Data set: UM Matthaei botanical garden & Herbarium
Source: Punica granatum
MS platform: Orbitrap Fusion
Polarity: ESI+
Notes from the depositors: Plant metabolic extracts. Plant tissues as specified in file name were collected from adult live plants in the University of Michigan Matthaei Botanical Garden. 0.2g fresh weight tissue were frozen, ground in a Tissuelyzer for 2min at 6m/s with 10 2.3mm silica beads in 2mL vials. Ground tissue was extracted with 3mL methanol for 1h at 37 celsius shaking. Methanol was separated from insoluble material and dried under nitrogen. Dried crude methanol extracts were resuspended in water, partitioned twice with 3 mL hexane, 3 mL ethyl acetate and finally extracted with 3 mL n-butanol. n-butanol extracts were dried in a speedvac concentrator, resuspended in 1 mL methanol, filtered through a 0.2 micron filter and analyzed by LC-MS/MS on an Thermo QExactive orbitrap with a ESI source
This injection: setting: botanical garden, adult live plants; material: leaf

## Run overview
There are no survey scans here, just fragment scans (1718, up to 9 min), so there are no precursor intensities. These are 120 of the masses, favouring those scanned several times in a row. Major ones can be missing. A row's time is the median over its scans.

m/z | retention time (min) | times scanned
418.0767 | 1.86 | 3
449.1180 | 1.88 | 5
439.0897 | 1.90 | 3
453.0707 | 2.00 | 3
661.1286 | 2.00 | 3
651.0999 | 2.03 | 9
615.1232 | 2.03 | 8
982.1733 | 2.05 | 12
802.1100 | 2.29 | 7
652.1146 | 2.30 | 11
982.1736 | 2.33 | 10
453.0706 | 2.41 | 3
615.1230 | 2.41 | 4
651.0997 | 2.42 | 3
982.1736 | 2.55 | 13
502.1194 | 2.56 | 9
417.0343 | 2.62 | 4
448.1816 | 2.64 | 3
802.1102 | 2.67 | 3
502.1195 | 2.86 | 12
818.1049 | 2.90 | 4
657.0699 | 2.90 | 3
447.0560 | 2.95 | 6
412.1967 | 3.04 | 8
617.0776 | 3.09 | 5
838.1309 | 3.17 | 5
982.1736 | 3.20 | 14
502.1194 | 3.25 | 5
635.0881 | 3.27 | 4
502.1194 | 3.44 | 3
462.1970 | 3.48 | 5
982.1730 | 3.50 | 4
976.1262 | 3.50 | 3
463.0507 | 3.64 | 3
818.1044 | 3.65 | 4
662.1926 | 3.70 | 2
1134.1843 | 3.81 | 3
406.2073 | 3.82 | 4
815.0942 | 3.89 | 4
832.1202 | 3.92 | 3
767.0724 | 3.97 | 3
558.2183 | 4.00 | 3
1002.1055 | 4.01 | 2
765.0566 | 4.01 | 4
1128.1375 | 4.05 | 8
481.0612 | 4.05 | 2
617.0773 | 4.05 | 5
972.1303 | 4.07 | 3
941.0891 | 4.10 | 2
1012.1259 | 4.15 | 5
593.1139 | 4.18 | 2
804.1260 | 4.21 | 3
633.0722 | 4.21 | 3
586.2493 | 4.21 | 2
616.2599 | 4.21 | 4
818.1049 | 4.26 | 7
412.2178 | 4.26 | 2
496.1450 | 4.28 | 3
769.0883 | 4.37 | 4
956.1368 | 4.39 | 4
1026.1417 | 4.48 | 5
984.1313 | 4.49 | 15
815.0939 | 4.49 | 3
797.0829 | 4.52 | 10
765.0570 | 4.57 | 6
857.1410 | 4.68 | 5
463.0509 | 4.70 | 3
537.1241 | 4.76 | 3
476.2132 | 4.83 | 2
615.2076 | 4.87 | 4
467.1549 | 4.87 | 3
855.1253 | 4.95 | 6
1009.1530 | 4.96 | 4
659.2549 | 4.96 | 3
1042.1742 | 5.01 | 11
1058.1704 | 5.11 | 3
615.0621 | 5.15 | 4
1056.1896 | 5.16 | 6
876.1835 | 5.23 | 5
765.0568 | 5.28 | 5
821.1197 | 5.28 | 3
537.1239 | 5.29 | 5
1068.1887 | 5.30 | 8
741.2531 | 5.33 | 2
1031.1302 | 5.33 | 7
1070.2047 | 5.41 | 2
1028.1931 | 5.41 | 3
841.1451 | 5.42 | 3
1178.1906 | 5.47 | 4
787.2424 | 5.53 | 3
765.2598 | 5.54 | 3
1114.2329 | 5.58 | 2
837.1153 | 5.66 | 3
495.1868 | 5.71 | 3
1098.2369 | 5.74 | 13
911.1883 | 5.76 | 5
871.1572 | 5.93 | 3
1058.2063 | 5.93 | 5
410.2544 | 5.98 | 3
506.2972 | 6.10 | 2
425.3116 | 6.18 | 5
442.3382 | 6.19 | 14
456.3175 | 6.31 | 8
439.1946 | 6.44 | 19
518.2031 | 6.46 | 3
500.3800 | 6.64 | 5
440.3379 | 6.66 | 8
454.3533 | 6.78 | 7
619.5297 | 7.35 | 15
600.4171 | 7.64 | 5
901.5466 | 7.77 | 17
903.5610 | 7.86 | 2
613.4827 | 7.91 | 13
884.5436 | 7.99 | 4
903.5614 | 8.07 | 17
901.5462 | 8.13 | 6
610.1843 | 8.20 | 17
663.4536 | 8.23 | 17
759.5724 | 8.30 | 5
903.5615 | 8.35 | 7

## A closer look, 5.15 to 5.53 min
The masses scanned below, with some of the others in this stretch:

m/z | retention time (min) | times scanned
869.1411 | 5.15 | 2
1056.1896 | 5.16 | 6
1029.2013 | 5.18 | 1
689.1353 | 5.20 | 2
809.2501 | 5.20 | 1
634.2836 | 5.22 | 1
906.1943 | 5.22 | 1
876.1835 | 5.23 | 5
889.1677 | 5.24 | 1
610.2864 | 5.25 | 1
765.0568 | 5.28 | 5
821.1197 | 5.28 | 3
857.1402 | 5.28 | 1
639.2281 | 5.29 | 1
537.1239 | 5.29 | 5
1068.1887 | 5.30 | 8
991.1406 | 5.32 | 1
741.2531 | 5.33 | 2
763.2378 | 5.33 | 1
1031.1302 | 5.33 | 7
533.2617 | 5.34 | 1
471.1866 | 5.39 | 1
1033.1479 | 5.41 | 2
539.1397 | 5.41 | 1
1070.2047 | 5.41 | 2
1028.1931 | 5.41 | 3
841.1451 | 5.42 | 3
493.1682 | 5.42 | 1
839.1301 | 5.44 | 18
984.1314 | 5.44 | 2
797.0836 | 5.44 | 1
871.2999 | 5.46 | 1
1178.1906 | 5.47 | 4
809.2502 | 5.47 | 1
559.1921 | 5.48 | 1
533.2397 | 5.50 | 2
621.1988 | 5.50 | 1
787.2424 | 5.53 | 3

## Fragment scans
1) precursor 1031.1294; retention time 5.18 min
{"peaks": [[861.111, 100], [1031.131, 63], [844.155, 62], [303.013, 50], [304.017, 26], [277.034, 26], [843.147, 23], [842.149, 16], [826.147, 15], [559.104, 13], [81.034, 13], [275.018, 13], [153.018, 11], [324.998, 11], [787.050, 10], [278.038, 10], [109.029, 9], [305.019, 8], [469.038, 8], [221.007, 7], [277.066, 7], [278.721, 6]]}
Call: Tentative composition C45H36NaO27+. Estimated probability 0.77. Class: Tannins. Another ion of the same compound would help confirm this.
Assigned peaks:
  81.034 C5H5O+
  109.029 C6H5O2+
  153.018 C7H5O4+
  221.007 C8H6NaO6+
  277.034 C13H9O7+
  469.038 C20H14NaO12+
  1031.131 C45H36NaO27+ (precursor)

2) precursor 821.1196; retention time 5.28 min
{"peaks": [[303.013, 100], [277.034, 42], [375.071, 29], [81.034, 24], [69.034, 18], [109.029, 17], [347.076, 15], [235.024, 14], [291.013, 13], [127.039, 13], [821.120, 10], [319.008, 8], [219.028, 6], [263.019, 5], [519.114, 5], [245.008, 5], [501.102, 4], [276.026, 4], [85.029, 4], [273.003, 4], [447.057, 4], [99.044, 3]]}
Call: Tentative composition C38H29O21+. Estimated probability 0.64. Class: Tannins.
Assigned peaks:
  69.034 C4H5O+
  81.034 C5H5O+
  109.029 C6H5O2+
  219.028 C11H7O5+
  235.024 C11H7O6+
  263.019 C12H7O7+
  277.034 C13H9O7+
  291.013 C13H7O8+
  347.076 C17H15O8+
  375.071 C18H15O9+
  501.102 C24H21O12+
  821.120 C38H29O21+ (precursor)

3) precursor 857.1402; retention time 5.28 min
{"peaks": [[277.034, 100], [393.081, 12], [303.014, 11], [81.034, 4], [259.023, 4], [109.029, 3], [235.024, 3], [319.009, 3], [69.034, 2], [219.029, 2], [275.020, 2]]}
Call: The ion is C38H33O23+. Estimated probability 0.94. Class: Tannins.
Assigned peaks:
  81.034 C5H5O+
  277.034 C13H9O7+
  393.081 C18H17O10+

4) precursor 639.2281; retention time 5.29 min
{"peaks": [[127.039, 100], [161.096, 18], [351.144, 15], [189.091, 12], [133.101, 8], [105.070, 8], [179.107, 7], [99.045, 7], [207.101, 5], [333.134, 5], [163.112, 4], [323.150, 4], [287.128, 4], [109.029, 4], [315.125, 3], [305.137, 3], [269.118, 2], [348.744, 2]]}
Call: Tentative composition C30H39O15+. Estimated probability 0.51.
Assigned peaks:
  99.045 C5H7O2+
  105.070 C8H9+
  133.101 C10H13+
  161.096 C11H13O+
  163.112 C11H15O+
  179.107 C11H15O2+
  189.091 C12H13O2+
  207.101 C12H15O3+
  323.150 C17H23O6+
  333.134 C18H21O6+
  351.144 C18H23O7+

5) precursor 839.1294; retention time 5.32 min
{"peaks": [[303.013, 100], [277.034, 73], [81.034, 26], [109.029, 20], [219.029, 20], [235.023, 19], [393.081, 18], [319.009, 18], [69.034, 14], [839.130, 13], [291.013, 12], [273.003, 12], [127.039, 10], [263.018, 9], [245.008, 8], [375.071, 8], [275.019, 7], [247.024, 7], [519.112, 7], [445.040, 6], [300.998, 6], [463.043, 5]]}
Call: C38H31O22+; most likely C38H30O22 as [M+H]+. No structure assigned. Estimated probability 0.76.
Assigned peaks:
  69.034 C4H5O+
  81.034 C5H5O+
  109.029 C6H5O2+
  219.029 C11H7O5+
  235.023 C11H7O6+
  247.024 C12H7O6+
  263.018 C12H7O7+
  275.019 C13H7O7+
  277.034 C13H9O7+
  291.013 C13H7O8+
  375.071 C18H15O9+
  393.081 C18H17O10+
  445.040 C20H13O12+
  519.112 C24H23O13+
  839.130 C38H31O22+ (precursor)

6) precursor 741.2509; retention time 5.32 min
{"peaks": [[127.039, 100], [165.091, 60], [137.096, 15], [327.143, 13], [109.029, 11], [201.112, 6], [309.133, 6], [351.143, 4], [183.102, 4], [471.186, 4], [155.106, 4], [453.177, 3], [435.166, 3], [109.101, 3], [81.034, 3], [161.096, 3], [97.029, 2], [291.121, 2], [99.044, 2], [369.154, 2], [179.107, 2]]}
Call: Low-mass fragments fit 137.096 C9H13O+, 109.029 C6H5O2+. Formula candidates: C34H46O16P+ 0.24.

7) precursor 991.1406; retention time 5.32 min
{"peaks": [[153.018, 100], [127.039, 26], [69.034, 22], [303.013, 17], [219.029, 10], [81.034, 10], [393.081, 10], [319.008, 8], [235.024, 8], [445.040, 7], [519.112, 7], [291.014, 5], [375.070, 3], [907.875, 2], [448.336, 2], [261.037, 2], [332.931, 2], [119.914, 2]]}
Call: Low-mass fragments fit 81.034 C5H5O+, 69.034 C4H5O+.

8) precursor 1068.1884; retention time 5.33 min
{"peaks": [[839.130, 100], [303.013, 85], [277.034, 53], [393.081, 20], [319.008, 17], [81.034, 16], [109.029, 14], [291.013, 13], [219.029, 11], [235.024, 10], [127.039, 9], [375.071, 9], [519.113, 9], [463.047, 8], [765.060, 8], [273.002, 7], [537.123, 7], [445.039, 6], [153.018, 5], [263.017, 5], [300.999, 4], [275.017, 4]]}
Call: Low-mass fragments fit 109.029 C6H5O2+, 81.034 C5H5O+.

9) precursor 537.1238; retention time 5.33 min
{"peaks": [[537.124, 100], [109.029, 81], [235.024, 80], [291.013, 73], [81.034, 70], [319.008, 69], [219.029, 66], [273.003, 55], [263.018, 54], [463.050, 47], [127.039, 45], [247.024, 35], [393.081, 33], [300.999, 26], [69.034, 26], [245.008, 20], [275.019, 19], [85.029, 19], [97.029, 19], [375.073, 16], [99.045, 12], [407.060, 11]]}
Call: Tentative composition C24H25O14+. Estimated probability 0.81.
Assigned peaks:
  69.034 C4H5O+
  81.034 C5H5O+
  85.029 C4H5O2+
  97.029 C5H5O2+
  99.045 C5H7O2+
  109.029 C6H5O2+
  219.029 C11H7O5+
  235.024 C11H7O6+
  247.024 C12H7O6+
  263.018 C12H7O7+
  275.019 C13H7O7+
  291.013 C13H7O8+
  375.073 C18H15O9+
  393.081 C18H17O10+
  407.060 C18H15O11+
  463.050 C20H15O13+ loss of C4H10O
  537.124 C24H25O14+ (precursor)

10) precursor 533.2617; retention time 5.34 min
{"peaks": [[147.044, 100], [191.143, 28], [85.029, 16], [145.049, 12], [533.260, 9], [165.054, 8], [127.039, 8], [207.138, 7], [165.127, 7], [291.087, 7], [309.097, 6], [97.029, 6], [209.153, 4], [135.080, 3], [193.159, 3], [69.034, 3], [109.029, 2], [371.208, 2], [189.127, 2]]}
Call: Tentative composition C25H41O12+. A better scan would help confirm this. Estimated probability 0.83.
Assigned peaks:
  85.029 C4H5O2+
  97.029 C5H5O2+
  145.049 C6H9O4+
  147.044 C9H7O2+
  165.054 C9H9O3+
  165.127 C11H17O+
  191.143 C13H19O+
  207.138 C13H19O2+
  291.087 C15H15O6+
  533.260 C25H41O12+ (precursor)

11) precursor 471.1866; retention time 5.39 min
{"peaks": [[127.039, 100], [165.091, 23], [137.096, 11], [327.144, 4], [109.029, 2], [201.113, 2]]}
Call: The ion is C22H31O11+. Estimated probability 0.94. Class: Saccharolipids.
Assigned peaks:
  137.096 C9H13O+
  165.091 C10H13O2+

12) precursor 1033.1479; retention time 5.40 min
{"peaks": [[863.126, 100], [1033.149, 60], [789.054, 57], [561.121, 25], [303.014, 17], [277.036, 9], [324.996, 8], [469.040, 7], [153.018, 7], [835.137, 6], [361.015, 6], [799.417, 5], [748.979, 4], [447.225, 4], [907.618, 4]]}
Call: C45H38NaO27+; most likely C45H38O27 as [M+Na]+. No structure assigned. Estimated probability 0.80. Class: Tannins. Another ion of the same compound would help confirm this.
Assigned peaks:
  153.018 C7H5O4+
  277.036 C13H9O7+
  863.126 C38H32NaO22+
  1033.149 C45H38NaO27+ (precursor)

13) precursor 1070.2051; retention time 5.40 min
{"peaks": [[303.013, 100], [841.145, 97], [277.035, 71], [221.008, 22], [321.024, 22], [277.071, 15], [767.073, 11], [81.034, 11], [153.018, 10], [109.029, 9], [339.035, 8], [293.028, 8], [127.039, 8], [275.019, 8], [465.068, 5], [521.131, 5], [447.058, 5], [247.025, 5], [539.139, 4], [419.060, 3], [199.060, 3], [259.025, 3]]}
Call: Low-mass fragments fit 109.029 C6H5O2+, 81.034 C5H5O+.

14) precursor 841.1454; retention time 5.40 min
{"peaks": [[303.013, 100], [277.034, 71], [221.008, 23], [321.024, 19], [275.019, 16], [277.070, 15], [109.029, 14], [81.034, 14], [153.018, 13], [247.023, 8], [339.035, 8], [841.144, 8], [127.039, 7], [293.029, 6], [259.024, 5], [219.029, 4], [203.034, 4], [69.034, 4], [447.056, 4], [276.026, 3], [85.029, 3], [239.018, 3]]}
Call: Tentative composition C38H33O22+. Estimated probability 0.64.
Assigned peaks:
  81.034 C5H5O+
  109.029 C6H5O2+
  153.018 C7H5O4+
  203.034 C11H7O4+
  219.029 C11H7O5+
  247.023 C12H7O6+
  259.024 C13H7O6+
  275.019 C13H7O7+
  277.034 C13H9O7+
  277.070 C14H13O6+
  293.029 C13H9O8+
  321.024 C14H9O9+
  339.035 C14H11O10+
  841.144 C38H33O22+ (precursor)

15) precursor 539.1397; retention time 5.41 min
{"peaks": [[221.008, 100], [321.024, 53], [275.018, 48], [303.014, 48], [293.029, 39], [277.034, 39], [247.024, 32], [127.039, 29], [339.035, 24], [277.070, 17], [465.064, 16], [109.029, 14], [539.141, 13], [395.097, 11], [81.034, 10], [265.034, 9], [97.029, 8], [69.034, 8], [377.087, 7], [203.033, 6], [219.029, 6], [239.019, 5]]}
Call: Tentative composition C24H27O14+. A better scan would help confirm this. Estimated probability 0.69.
Assigned peaks:
  69.034 C4H5O+
  81.034 C5H5O+
  97.029 C5H5O2+
  109.029 C6H5O2+
  219.029 C11H7O5+
  239.019 C10H7O7+
  247.024 C12H7O6+
  265.034 C12H9O7+
  275.018 C13H7O7+
  277.034 C13H9O7+
  277.070 C14H13O6+
  293.029 C13H9O8+
  321.024 C14H9O9+
  339.035 C14H11O10+
  377.087 C18H17O9+
  395.097 C18H19O10+
  539.141 C24H27O14+ (precursor)
Structure candidates for C24H26O14 [M+H]+, most likely first:
  10% COc1c(OC(C)=O)cc2c(c1OC(C)=O)C1OC(COC(C)=O)C(OC(C)=O)C(OC(C)=O)C1OC2=O
  90% other

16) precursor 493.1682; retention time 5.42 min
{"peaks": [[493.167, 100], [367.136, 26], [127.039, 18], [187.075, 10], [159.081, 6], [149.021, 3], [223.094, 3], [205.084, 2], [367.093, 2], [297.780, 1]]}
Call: Tentative composition C22H30NaO11+. Estimated probability 0.73.
Assigned peaks:
  149.021 C6H6NaO3+
  159.081 C11H11O+
  187.075 C12H11O2+
  205.084 C10H14NaO3+
  223.094 C10H16NaO4+
  367.136 C16H24NaO8+
  493.167 C22H30NaO11+ (precursor)

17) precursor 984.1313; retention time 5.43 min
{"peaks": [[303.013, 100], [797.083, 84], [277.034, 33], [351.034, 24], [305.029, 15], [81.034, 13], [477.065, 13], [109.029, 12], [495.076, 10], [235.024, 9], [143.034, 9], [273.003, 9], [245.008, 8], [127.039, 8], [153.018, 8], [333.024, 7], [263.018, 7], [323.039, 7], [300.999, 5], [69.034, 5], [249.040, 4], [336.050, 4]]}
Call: The ion is C42H34NO27+. Estimated probability 0.98. Class: Tannins.
Assigned peaks:
  69.034 C4H5O+
  81.034 C5H5O+
  109.029 C6H5O2+
  143.034 C6H7O4+
  153.018 C7H5O4+
  235.024 C11H7O6+
  249.040 C12H9O6+
  263.018 C12H7O7+
  277.034 C13H9O7+
  305.029 C14H9O8+
  323.039 C14H11O9+
  333.024 C15H9O9+
  351.034 C15H11O10+
  477.065 C21H17O13+
  495.076 C21H19O14+
  797.083 C35H25O22+
Structure candidates for C42H30O27 [M+NH4]+, most likely first:
  8% COC(=O)C(=O)CC1C(=O)OC2C3COC(=O)c4cc(O)c(O)c(O)c4-c4c(cc(O)c(O)c4O)C(=O)OC2C(OC(=O)c2cc(O)c(O)c4c2C1C(=O)O4)C(OC(=O)c1cc(O)c(O)c(O)c1)O3
  4% COC(=O)C1(O)C(=O)C2=C3C(=O)OC(C2O)C(C2OC(=O)c4cc(O)c(O)c(O)c4-c4c(cc(O)c(O)c4O)C(=O)OCC2OC(=O)c2cc(O)c(O)c(O)c2)OC(=O)c2cc(O)c(O)c(O)c2C31
  88% other

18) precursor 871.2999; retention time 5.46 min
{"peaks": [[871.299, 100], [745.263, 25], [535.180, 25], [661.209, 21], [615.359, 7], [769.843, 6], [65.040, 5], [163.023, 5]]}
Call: Tentative composition C42H48N4NaO15+. Another ion of the same compound would help confirm this. Estimated probability 0.58.
Assigned peaks:
  163.023 C4H4N4NaO2+
  745.263 C39H41N2O13+
  871.299 C42H48N4NaO15+ (precursor)

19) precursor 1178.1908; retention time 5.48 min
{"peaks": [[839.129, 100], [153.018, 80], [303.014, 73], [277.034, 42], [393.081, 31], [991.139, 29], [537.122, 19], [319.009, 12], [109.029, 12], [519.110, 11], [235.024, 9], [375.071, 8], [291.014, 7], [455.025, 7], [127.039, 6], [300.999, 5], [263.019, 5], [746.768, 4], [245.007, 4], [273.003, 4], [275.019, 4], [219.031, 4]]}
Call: Low-mass fragments fit 109.029 C6H5O2+.

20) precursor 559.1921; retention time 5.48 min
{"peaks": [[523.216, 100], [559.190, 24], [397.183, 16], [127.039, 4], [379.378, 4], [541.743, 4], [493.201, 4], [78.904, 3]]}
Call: Tentative composition C27H31N2O11+. A better scan would help confirm this. Much of the strong signal is not assigned to this ion.

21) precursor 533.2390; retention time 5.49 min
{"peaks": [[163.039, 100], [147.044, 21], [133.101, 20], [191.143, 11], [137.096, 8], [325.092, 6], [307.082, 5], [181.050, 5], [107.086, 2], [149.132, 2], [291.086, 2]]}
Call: Formula candidates: C28H37O10+ 0.80. If C28H37O10+: fragment formulas: 325.092 C15H17O8+, 307.082 C15H15O7+, 191.143 C13H19O+, 181.050 C9H9O4+, 163.039 C9H7O3+, 147.044 C9H7O2+, 137.096 C9H13O+, 133.101 C10H13+.

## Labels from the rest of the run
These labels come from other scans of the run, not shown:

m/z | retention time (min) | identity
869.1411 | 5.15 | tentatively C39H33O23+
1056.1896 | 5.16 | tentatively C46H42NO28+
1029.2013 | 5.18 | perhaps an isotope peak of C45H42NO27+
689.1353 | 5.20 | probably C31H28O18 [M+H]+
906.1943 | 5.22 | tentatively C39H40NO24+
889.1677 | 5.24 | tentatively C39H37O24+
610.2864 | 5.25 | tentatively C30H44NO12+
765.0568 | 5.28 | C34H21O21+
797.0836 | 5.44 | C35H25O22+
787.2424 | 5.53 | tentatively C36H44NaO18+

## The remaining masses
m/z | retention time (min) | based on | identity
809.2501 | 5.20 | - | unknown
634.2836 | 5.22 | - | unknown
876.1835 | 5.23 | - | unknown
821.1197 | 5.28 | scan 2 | tentatively C38H29O21+
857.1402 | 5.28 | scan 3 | C38H33O23+
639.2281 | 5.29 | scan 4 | tentatively C30H39O15+
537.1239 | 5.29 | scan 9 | tentatively C24H25O14+
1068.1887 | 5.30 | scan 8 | unknown
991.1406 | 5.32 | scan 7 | unknown
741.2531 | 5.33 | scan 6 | unknown
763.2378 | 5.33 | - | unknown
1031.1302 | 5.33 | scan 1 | tentatively C45H36NaO27+
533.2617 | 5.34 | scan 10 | tentatively C25H41O12+
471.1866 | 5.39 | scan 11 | C22H31O11+
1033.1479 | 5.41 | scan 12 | probably C45H38O27 [M+Na]+
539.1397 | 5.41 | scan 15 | tentatively C24H27O14+
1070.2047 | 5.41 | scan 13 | unknown
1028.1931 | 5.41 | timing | probably [M+NH4]+ of the molecule that gives 1033.1479 (C45H38O27)
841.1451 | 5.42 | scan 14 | tentatively C38H33O22+
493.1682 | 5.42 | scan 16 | tentatively C22H30NaO11+
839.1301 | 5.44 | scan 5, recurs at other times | probably C38H30O22 [M+H]+ (perhaps background, or a peak's tail)
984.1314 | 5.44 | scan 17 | C42H34NO27+
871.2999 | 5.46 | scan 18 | tentatively C42H48N4NaO15+
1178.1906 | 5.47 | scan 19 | unknown
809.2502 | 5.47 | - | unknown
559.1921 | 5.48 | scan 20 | tentatively C27H31N2O11+ (the spectrum may be mixed)
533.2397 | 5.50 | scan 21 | unknown
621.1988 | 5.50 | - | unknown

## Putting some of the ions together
- At 5.41 min, 2 masses probably come from one molecule, C45H38O27: 1033.1479 [M+Na]+ and 1028.1931 [M+NH4]+.